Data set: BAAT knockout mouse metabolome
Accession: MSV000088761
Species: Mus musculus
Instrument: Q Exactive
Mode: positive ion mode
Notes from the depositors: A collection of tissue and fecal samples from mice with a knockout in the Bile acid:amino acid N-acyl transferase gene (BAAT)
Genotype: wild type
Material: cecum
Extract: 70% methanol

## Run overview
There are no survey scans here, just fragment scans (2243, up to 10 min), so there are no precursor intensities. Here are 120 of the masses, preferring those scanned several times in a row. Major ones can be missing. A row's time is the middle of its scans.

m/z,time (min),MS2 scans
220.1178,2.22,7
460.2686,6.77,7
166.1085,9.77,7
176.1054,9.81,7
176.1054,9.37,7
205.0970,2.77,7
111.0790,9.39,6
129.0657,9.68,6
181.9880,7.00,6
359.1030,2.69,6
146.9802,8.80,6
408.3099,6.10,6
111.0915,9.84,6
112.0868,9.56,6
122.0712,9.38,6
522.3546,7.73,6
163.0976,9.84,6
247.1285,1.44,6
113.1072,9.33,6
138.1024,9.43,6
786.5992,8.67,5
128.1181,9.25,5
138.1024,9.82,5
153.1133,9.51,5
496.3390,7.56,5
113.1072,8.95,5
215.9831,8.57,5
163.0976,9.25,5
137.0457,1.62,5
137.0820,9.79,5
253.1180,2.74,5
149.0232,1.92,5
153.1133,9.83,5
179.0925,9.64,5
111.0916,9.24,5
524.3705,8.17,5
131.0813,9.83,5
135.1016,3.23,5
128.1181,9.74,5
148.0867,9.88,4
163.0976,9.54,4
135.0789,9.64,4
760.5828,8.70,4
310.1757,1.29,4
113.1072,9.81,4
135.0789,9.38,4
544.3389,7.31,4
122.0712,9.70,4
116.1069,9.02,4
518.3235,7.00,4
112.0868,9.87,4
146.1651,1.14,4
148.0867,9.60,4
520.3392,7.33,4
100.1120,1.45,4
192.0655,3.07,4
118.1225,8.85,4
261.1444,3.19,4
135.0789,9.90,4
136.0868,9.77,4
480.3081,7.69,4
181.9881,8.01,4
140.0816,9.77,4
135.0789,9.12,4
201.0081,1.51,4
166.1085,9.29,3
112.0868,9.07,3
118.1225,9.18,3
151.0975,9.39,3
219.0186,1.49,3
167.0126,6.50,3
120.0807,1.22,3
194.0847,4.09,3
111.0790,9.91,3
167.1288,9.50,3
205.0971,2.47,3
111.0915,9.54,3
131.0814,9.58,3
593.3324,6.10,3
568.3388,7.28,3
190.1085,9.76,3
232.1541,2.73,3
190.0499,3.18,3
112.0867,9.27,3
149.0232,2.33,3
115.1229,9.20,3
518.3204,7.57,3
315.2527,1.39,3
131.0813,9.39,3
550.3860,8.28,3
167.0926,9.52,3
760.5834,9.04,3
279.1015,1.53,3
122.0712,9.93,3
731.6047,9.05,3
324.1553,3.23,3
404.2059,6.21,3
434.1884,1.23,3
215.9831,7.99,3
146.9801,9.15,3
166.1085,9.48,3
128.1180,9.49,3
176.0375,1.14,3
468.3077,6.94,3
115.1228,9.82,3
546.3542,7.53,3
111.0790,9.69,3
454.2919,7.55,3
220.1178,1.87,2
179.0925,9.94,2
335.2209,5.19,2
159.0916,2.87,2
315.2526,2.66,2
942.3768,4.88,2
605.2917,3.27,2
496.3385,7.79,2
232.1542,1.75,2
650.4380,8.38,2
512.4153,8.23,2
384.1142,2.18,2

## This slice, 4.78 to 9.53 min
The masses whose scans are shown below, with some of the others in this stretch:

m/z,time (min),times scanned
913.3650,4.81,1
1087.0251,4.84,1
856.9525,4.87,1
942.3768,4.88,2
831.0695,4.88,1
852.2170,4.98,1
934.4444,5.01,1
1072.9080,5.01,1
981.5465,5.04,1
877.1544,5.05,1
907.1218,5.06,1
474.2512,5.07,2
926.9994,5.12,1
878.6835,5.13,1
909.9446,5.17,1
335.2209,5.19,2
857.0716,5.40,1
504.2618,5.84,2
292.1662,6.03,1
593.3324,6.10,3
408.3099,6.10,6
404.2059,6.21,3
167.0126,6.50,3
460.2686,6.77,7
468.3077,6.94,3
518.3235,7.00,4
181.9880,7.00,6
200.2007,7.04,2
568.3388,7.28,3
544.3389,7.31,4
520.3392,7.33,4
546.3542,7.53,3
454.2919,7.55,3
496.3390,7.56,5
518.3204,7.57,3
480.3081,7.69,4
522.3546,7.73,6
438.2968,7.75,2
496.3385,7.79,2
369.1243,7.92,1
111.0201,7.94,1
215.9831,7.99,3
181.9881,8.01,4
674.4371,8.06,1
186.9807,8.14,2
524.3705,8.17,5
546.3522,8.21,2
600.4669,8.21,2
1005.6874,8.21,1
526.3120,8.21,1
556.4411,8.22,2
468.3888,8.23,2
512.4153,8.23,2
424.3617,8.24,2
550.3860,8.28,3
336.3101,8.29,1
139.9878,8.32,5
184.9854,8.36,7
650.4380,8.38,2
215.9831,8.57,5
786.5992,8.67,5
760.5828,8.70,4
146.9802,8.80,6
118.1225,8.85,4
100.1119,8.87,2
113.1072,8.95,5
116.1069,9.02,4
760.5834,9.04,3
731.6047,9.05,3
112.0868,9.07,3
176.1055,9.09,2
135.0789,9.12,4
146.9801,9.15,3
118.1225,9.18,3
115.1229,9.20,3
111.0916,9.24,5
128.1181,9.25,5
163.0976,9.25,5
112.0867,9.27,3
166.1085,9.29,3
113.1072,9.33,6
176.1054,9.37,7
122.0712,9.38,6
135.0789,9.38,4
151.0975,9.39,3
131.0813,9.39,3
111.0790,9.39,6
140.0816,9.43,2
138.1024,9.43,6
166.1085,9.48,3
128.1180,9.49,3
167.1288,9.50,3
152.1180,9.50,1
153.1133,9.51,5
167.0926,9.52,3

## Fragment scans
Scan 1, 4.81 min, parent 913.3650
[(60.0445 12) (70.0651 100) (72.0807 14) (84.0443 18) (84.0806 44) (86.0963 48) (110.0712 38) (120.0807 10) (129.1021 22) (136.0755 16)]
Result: Fragments with one fitting formula: 136.0755 C8H10NO+, 129.1021 C6H13N2O+, 120.0807 C8H10N+, 110.0712 C5H8N3+, 86.0963 C5H12N+, 84.0806 C5H10N+, 84.0443 C4H6NO+, 72.0807 C4H10N+, 70.0651 C4H8N+, 60.0445 C2H6NO+. Formula: undetermined. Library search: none.

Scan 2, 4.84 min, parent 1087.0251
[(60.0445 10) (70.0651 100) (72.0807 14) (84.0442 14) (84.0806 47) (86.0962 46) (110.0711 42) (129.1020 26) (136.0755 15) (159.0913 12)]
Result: Fragments with one fitting formula: 159.0913 C10H11N2+, 136.0755 C8H10NO+, 129.1020 C6H13N2O+, 110.0711 C5H8N3+, 86.0962 C5H12N+, 84.0806 C5H10N+, 84.0442 C4H6NO+, 72.0807 C4H10N+, 70.0651 C4H8N+, 60.0445 C2H6NO+. Formula: undetermined. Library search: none.

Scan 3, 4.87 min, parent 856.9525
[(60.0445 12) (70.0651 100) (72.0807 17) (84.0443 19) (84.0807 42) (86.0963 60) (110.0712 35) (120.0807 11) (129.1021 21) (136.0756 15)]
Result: Fragments with one fitting formula: 136.0756 C8H10NO+, 129.1021 C6H13N2O+, 120.0807 C8H10N+, 110.0712 C5H8N3+, 86.0963 C5H12N+, 84.0807 C5H10N+, 84.0443 C4H6NO+, 72.0807 C4H10N+, 70.0651 C4H8N+, 60.0445 C2H6NO+. Formula: undetermined. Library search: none.

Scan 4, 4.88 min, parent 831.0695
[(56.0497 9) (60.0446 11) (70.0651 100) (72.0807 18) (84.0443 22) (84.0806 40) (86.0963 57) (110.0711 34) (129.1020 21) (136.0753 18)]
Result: Fragments with one fitting formula: 136.0753 C8H10NO+, 129.1020 C6H13N2O+, 110.0711 C5H8N3+, 86.0963 C5H12N+, 84.0806 C5H10N+, 84.0443 C4H6NO+, 72.0807 C4H10N+, 70.0651 C4H8N+, 60.0446 C2H6NO+, 56.0497 C3H6N+. Formula: undetermined. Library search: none.

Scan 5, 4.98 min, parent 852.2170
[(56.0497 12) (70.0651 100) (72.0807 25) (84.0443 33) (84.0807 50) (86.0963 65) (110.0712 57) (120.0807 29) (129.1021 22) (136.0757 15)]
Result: Fragments with one fitting formula: 136.0757 C8H10NO+, 129.1021 C6H13N2O+, 120.0807 C8H10N+, 110.0712 C5H8N3+, 86.0963 C5H12N+, 84.0807 C5H10N+, 84.0443 C4H6NO+, 72.0807 C4H10N+, 70.0651 C4H8N+, 56.0497 C3H6N+. Formula: undetermined. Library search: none.

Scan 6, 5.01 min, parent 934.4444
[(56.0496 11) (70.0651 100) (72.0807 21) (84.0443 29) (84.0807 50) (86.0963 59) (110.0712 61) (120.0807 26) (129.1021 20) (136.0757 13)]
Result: Fragments with one fitting formula: 136.0757 C8H10NO+, 129.1021 C6H13N2O+, 120.0807 C8H10N+, 110.0712 C5H8N3+, 86.0963 C5H12N+, 84.0807 C5H10N+, 84.0443 C4H6NO+, 72.0807 C4H10N+, 70.0651 C4H8N+, 56.0496 C3H6N+. Formula: undetermined. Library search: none.

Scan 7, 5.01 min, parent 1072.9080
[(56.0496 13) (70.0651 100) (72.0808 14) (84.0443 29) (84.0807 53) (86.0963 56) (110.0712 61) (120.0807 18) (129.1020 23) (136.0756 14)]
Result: Fragments with one fitting formula: 136.0756 C8H10NO+, 129.1020 C6H13N2O+, 120.0807 C8H10N+, 110.0712 C5H8N3+, 86.0963 C5H12N+, 84.0807 C5H10N+, 84.0443 C4H6NO+, 72.0808 C4H10N+, 70.0651 C4H8N+, 56.0496 C3H6N+. Formula: undetermined. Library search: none.

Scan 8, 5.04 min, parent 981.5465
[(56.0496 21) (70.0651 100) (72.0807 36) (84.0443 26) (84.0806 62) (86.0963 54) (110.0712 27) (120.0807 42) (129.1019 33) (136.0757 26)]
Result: Fragments with one fitting formula: 136.0757 C8H10NO+, 129.1019 C6H13N2O+, 120.0807 C8H10N+, 110.0712 C5H8N3+, 86.0963 C5H12N+, 84.0806 C5H10N+, 84.0443 C4H6NO+, 72.0807 C4H10N+, 70.0651 C4H8N+, 56.0496 C3H6N+. Formula: undetermined. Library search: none.

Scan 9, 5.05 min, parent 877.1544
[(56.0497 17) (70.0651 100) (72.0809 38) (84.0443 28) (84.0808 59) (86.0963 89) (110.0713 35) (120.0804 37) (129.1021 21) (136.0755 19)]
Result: Fragments with one fitting formula: 136.0755 C8H10NO+, 129.1021 C6H13N2O+, 120.0804 C8H10N+, 110.0713 C5H8N3+, 86.0963 C5H12N+, 84.0808 C5H10N+, 84.0443 C4H6NO+, 72.0809 C4H10N+, 70.0651 C4H8N+, 56.0497 C3H6N+. Formula: undetermined. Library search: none.

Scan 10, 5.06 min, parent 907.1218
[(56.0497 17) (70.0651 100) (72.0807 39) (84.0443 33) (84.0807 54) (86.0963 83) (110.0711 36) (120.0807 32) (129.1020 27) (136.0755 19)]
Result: Fragments with one fitting formula: 136.0755 C8H10NO+, 129.1020 C6H13N2O+, 120.0807 C8H10N+, 110.0711 C5H8N3+, 86.0963 C5H12N+, 84.0807 C5H10N+, 84.0443 C4H6NO+, 72.0807 C4H10N+, 70.0651 C4H8N+, 56.0497 C3H6N+. Formula: undetermined. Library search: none.

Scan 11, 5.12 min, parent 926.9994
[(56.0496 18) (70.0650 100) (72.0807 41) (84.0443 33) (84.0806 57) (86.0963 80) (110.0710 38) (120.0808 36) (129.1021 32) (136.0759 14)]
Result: Fragments with one fitting formula: 136.0759 C8H10NO+, 129.1021 C6H13N2O+, 120.0808 C8H10N+, 110.0710 C5H8N3+, 86.0963 C5H12N+, 84.0806 C5H10N+, 84.0443 C4H6NO+, 72.0807 C4H10N+, 70.0650 C4H8N+, 56.0496 C3H6N+. Formula: undetermined. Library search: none.

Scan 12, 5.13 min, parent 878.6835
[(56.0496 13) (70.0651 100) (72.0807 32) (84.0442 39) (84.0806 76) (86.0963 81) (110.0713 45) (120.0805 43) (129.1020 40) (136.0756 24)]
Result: Fragments with one fitting formula: 136.0756 C8H10NO+, 129.1020 C6H13N2O+, 120.0805 C8H10N+, 110.0713 C5H8N3+, 86.0963 C5H12N+, 84.0806 C5H10N+, 84.0442 C4H6NO+, 72.0807 C4H10N+, 70.0651 C4H8N+, 56.0496 C3H6N+. Formula: undetermined. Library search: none.

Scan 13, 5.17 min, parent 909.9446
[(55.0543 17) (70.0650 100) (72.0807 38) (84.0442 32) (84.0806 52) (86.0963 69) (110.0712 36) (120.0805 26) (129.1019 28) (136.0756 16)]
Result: Fragments with one fitting formula: 136.0756 C8H10NO+, 129.1019 C6H13N2O+, 120.0805 C8H10N+, 110.0712 C5H8N3+, 86.0963 C5H12N+, 84.0806 C5H10N+, 84.0442 C4H6NO+, 72.0807 C4H10N+, 70.0650 C4H8N+, 55.0543 C4H7+. Formula: undetermined. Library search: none.

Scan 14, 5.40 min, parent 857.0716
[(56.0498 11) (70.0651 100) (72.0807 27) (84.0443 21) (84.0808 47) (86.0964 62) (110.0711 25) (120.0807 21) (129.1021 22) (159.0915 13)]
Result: Fragments with one fitting formula: 159.0915 C10H11N2+, 129.1021 C6H13N2O+, 120.0807 C8H10N+, 110.0711 C5H8N3+, 86.0964 C5H12N+, 84.0808 C5H10N+, 84.0443 C4H6NO+, 72.0807 C4H10N+, 70.0651 C4H8N+, 56.0498 C3H6N+. Formula: undetermined. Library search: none.

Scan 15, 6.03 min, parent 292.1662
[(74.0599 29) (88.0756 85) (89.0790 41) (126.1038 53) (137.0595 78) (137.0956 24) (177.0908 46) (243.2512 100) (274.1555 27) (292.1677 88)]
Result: Losses from the precursor: H2O to 274.1555. Fragments with one fitting formula: 137.0956 C9H13O+, 88.0756 C4H10NO+, 74.0599 C3H8NO+. Formula: undetermined. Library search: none.

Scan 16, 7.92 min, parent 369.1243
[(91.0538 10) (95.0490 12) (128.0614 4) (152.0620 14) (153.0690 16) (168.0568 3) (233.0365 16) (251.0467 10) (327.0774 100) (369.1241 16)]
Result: Tentatively diphenyl (4-propan-2-ylphenyl) phosphate, CC(C)c1ccc(OP(=O)(Oc2ccccc2)Oc2ccccc2)cc1 or a related isomer (C21H21O4P, [M+H]+). Estimated probability 0.51.
Assigned peaks:
- m/z 91.0538 C7H7+
- m/z 95.0490 C6H7O+
- m/z 152.0620 C12H8+•
- m/z 153.0690 C12H9+
- m/z 233.0365 C12H10O3P+ (C9H12O lost)
- m/z 251.0467 C12H12O4P+ (C9H10 lost)
- m/z 327.0774 C18H16O4P+ (C3H6 lost)
- m/z 369.1241 C21H22O4P+ (precursor)

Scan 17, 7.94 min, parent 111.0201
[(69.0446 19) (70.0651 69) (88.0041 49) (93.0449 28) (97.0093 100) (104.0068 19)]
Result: Formula: undetermined. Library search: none.

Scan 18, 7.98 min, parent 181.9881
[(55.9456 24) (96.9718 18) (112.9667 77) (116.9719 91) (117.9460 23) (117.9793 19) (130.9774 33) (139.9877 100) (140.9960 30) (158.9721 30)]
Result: Likely inorganic or metal-containing ion. Estimated probability 0.80.

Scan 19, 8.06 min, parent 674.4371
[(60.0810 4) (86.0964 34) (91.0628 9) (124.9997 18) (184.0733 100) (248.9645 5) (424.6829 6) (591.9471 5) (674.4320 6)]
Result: Tentative composition C35H65NO9P+. Estimated probability 0.90.
Assigned peaks:
- m/z 60.0810 C3H10N+
- m/z 86.0964 C5H12N+
- m/z 124.9997 C2H6O4P+
- m/z 184.0733 C5H15NO4P+
- m/z 674.4320 C35H65NO9P+ (precursor)

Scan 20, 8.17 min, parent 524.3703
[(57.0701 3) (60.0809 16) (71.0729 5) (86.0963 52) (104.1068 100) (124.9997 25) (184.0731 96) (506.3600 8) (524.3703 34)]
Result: LPC 18:0, C26H54NO7P, [M+H]+; lysophosphatidylcholine by its class-specific fragments.
Assigned peaks:
- m/z 60.0809 C3H10N+
- m/z 86.0963 C5H12N+
- m/z 104.1068 C5H14NO+
- m/z 124.9997 C2H6O4P+
- m/z 184.0731 C5H15NO4P+
- m/z 506.3600 C26H53NO6P+ (H2O lost)
- m/z 524.3703 C26H55NO7P+ (precursor)

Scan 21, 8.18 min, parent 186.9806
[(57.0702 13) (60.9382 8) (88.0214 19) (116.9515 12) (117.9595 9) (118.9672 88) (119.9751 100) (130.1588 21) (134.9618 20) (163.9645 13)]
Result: Likely inorganic or metal-containing ion. Estimated probability 0.80.

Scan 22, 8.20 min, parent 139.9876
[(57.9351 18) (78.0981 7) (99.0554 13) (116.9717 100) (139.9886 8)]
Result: Likely inorganic or metal-containing ion. This scan alone may not settle the call. Estimated probability 0.78.

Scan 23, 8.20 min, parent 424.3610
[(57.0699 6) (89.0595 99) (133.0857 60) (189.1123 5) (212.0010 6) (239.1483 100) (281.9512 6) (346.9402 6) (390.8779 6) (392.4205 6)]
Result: Likely Laureth-5, CCCCCCCCCCCCOCCOCCOCCOCCOCCO or a close isomer (C22H46O6, [M+NH4]+). Estimated probability 0.75. Likely class: Organooxygen compounds.
Assigned peaks:
- m/z 57.0699 C4H9+
- m/z 189.1123 C9H17O4+
- m/z 239.1483 C10H23O6+ (C12H27N lost)
Structure candidates for C22H46O6 [M+NH4]+, most likely first:
- Laureth-5, CCCCCCCCCCCCOCCOCCOCCOCCOCCO: 0.47
- CCCCCCCCCCC(C)OCCOCCOCCOCCOCCO: 0.17
- CCCCCCCCCC(CC)OCCOCCOCCOCCOCCO: 0.09
- CCCCCCCC(CCCC)OCCOCCOCCOCCOCCO: 0.04
- none of these: 0.23

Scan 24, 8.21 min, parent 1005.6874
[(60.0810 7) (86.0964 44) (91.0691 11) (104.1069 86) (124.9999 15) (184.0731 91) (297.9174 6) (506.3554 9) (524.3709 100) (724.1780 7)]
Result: Fragments with one fitting formula: 104.1069 C5H14NO+, 86.0964 C5H12N+, 60.0810 C3H10N+. Formula: undetermined. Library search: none.

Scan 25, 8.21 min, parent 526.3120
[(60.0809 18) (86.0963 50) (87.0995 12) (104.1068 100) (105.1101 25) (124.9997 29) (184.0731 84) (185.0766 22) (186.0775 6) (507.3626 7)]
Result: Tentatively the lipid PC 16:0;O (C24H48NO9P, [M+H]+). Estimated probability 0.83.
Assigned peaks:
- m/z 60.0809 C3H10N+
- m/z 86.0963 C5H12N+
- m/z 104.1068 C5H14NO+
- m/z 124.9997 C2H6O4P+
- m/z 184.0731 C5H15NO4P+

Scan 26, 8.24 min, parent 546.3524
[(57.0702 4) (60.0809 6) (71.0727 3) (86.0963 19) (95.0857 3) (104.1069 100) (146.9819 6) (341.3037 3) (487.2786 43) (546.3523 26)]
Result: Appears at about the same time as scan 20, and together they fit one molecule, C26H54NO7P, as [M+H]+ there and [M+Na]+ here. The ion is then C26H54NNaO7P+.
Assigned peaks:
- m/z 57.0702 C4H9+
- m/z 60.0809 C3H10N+
- m/z 86.0963 C5H12N+
- m/z 104.1069 C5H14NO+
- m/z 146.9819 C2H5NaO4P+
- m/z 487.2786 C23H45NaO7P+ (C3H9N lost)
- m/z 546.3523 C26H54NNaO7P+ (precursor)

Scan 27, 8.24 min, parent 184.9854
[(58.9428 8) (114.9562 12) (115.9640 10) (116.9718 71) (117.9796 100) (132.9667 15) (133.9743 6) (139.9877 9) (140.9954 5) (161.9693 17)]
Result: Likely inorganic or metal-containing ion. Estimated probability 0.80.

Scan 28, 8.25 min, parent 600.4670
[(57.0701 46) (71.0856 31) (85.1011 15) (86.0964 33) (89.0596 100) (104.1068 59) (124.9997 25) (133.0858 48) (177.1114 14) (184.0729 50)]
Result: Fragments with one fitting formula: 133.0858 C6H13O3+, 104.1068 C5H14NO+, 89.0596 C4H9O2+, 86.0964 C5H12N+, 85.1011 C6H13+, 71.0856 C5H11+, 57.0701 C4H9+. Formula: undetermined. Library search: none.

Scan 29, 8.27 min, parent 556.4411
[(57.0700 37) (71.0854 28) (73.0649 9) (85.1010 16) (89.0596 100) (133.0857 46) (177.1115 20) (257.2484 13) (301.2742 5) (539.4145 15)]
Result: Likely Octaethylene glycol monododecyl ether, CCCCCCCCCCCCOCCOCCOCCOCCOCCOCCOCCOCCO or a close isomer (C28H58O9, [M+NH4]+). Estimated probability 0.73.
Assigned peaks:
- m/z 57.0700 C4H9+
- m/z 71.0854 C5H11+
- m/z 73.0649 C4H9O+
- m/z 85.1010 C6H13+
- m/z 89.0596 C4H9O2+
- m/z 133.0857 C6H13O3+
- m/z 177.1115 C8H17O4+
- m/z 301.2742 C18H37O3+
- m/z 539.4145 C28H59O9+ (NH3 lost)

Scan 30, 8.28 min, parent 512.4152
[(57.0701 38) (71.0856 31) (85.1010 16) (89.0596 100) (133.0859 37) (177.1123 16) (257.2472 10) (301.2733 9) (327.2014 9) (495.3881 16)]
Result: Tentatively Dodecylheptaglycol, CCCCCCCCCCCCOCCOCCOCCOCCOCCOCCOCCO or a related isomer (C26H54O8, [M+NH4]+). Estimated probability 0.53. Likely class: Organooxygen compounds.
Assigned peaks:
- m/z 57.0701 C4H9+
- m/z 71.0856 C5H11+
- m/z 85.1010 C6H13+
- m/z 89.0596 C4H9O2+
- m/z 133.0859 C6H13O3+
- m/z 177.1123 C8H17O4+
- m/z 257.2472 C16H33O2+
- m/z 327.2014 C14H31O8+ (C12H27N lost)
- m/z 495.3881 C26H55O8+ (NH3 lost)

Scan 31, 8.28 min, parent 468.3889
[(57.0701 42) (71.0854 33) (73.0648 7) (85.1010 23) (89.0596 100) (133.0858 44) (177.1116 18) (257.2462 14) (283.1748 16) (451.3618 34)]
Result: Tentatively Hexaethylene glycol monododecyl ether, CCCCCCCCCCCCOCCOCCOCCOCCOCCOCCO or a related isomer (C24H50O7, [M+NH4]+). Estimated probability 0.57. Likely class: Organooxygen compounds.
Assigned peaks:
- m/z 57.0701 C4H9+
- m/z 71.0854 C5H11+
- m/z 73.0648 C4H9O+
- m/z 85.1010 C6H13+
- m/z 283.1748 C12H27O7+ (C12H27N lost)
- m/z 451.3618 C24H51O7+ (NH3 lost)

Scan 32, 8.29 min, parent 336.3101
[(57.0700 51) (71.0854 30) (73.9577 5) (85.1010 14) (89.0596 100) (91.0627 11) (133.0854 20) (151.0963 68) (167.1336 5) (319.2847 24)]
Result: Likely Triethylene Glycol Monododecyl Ether, CCCCCCCCCCCCOCCOCCOCCO or a close isomer (C18H38O4, [M+NH4]+). Estimated probability 0.78.
Assigned peaks:
- m/z 57.0700 C4H9+
- m/z 71.0854 C5H11+
- m/z 85.1010 C6H13+
- m/z 151.0963 C6H15O4+ (C12H27N lost)
- m/z 319.2847 C18H39O4+ (NH3 lost)

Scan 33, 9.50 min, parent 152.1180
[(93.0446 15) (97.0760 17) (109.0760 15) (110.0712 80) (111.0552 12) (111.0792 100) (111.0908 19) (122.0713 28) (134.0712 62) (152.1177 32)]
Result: C8H14N3+; most likely C8H13N3 as [M+H]+. No structure assigned. Estimated probability 0.82.
Assigned peaks:
- m/z 93.0446 C5H5N2+ (C3H9N lost)
- m/z 97.0760 C5H9N2+ (C3H5N lost)
- m/z 109.0760 C6H9N2+ (C2H5N lost)
- m/z 110.0712 C5H8N3+ (C3H6 lost)
- m/z 111.0908 C6H11N2+ (C2H3N lost)
- m/z 122.0713 C6H8N3+ (C2H6 lost)
- m/z 152.1177 C8H14N3+ (precursor)

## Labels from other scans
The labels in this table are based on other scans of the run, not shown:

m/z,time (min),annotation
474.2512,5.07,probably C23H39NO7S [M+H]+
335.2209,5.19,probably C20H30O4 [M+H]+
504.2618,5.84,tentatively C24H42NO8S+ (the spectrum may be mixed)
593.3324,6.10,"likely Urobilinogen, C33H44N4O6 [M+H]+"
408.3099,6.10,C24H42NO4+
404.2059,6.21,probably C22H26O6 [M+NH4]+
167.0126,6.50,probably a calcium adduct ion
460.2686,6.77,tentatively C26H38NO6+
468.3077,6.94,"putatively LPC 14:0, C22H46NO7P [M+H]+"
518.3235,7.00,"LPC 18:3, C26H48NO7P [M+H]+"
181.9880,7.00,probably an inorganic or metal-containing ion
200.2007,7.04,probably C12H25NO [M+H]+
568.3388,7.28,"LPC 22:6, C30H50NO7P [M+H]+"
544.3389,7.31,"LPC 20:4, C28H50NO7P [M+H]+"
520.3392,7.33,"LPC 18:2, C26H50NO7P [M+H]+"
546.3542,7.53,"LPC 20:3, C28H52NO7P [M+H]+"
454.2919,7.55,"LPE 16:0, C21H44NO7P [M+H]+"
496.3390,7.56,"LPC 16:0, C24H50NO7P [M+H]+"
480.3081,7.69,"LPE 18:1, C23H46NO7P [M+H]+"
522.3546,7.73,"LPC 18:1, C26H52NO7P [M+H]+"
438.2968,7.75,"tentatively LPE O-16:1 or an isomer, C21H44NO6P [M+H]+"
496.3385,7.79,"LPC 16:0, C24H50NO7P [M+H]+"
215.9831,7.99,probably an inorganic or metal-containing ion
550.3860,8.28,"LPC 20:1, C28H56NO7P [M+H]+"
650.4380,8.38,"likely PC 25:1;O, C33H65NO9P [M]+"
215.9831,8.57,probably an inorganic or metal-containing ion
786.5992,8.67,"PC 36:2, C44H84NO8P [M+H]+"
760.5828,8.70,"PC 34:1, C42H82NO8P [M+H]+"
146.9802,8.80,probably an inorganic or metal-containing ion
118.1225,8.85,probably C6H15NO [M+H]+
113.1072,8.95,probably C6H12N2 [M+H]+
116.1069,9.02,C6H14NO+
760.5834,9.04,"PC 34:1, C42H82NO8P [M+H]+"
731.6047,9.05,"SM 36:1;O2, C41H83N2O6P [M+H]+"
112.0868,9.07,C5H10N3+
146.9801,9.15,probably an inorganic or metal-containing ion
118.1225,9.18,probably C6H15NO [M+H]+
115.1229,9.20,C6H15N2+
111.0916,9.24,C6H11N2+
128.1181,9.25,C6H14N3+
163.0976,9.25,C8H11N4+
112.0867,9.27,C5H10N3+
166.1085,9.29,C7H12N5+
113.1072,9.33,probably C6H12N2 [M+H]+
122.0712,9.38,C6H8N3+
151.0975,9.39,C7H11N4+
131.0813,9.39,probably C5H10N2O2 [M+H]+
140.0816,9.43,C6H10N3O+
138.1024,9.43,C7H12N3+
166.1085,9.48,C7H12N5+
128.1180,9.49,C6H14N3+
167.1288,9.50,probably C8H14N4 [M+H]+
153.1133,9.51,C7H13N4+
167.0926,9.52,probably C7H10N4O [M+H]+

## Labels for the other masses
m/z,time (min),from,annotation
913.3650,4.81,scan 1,unknown
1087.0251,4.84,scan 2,unknown
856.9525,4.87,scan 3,unknown
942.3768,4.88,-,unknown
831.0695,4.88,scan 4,unknown
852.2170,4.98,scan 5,unknown
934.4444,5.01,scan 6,unknown
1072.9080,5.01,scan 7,unknown
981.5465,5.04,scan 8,unknown
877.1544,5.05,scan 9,unknown
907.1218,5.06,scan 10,unknown
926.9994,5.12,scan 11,unknown
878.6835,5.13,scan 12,unknown
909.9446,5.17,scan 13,unknown
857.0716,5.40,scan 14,unknown
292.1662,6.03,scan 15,unknown
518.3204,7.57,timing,probably [M+Na]+ of the molecule that gives 496.3390 (LPC 16:0)
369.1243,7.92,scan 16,"tentatively diphenyl (4-propan-2-ylphenyl) phosphate or an isomer, C21H21O4P [M+H]+, usually a lab contaminant"
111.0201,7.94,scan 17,unknown
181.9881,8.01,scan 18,probably an inorganic or metal-containing ion
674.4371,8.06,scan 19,tentatively C35H65NO9P+
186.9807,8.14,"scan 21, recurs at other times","probably an inorganic or metal-containing ion (perhaps background, or a peak's tail)"
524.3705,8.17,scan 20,"LPC 18:0, C26H54NO7P [M+H]+"
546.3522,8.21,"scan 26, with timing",probably [M+Na]+ of the molecule that gives 524.3705 (LPC 18:0)
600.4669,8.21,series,"probably an ethoxylated polymer, one of a series 44.026 Da apart in neutral mass"
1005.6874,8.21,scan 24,unknown
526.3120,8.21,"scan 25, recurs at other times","tentatively PC 16:0;O, C24H48NO9P [M+H]+ (perhaps background, or a peak's tail)"
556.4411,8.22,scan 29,"likely Octaethylene glycol monododecyl ether or an isomer, C28H58O9 [M+NH4]+, usually a lab contaminant"
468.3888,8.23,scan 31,"tentatively Hexaethylene glycol monododecyl ether or an isomer, C24H50O7 [M+NH4]+, usually a lab contaminant"
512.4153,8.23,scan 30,"tentatively Dodecylheptaglycol or an isomer, C26H54O8 [M+NH4]+, usually a lab contaminant"
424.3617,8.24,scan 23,"likely Laureth-5 or an isomer, C22H46O6 [M+NH4]+, usually a lab contaminant"
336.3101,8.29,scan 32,"likely Triethylene Glycol Monododecyl Ether or an isomer, C18H38O4 [M+NH4]+, usually a lab contaminant"
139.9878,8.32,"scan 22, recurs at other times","probably an inorganic or metal-containing ion (perhaps background, or a peak's tail)"
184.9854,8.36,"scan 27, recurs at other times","probably an inorganic or metal-containing ion (perhaps background, or a peak's tail)"
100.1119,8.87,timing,probably [M+H-H2O]+ of the molecule that gives 118.1225 (C6H15NO)
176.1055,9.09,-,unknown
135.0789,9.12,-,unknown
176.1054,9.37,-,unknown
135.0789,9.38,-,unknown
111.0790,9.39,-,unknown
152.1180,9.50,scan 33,probably C8H13N3 [M+H]+

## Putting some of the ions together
- At 7.56 min, 2 masses probably come from one molecule, LPC 16:0 (C24H50NO7P): 496.3390 [M+H]+ and 518.3204 [M+Na]+.
- At 8.17 min, 2 masses probably come from one molecule, LPC 18:0 (C26H54NO7P): 524.3705 [M+H]+ and 546.3522 [M+Na]+.
- At 8.85 min, 2 masses probably come from one molecule, C6H15NO: 118.1225 [M+H]+ and 100.1119 [M+H-H2O]+.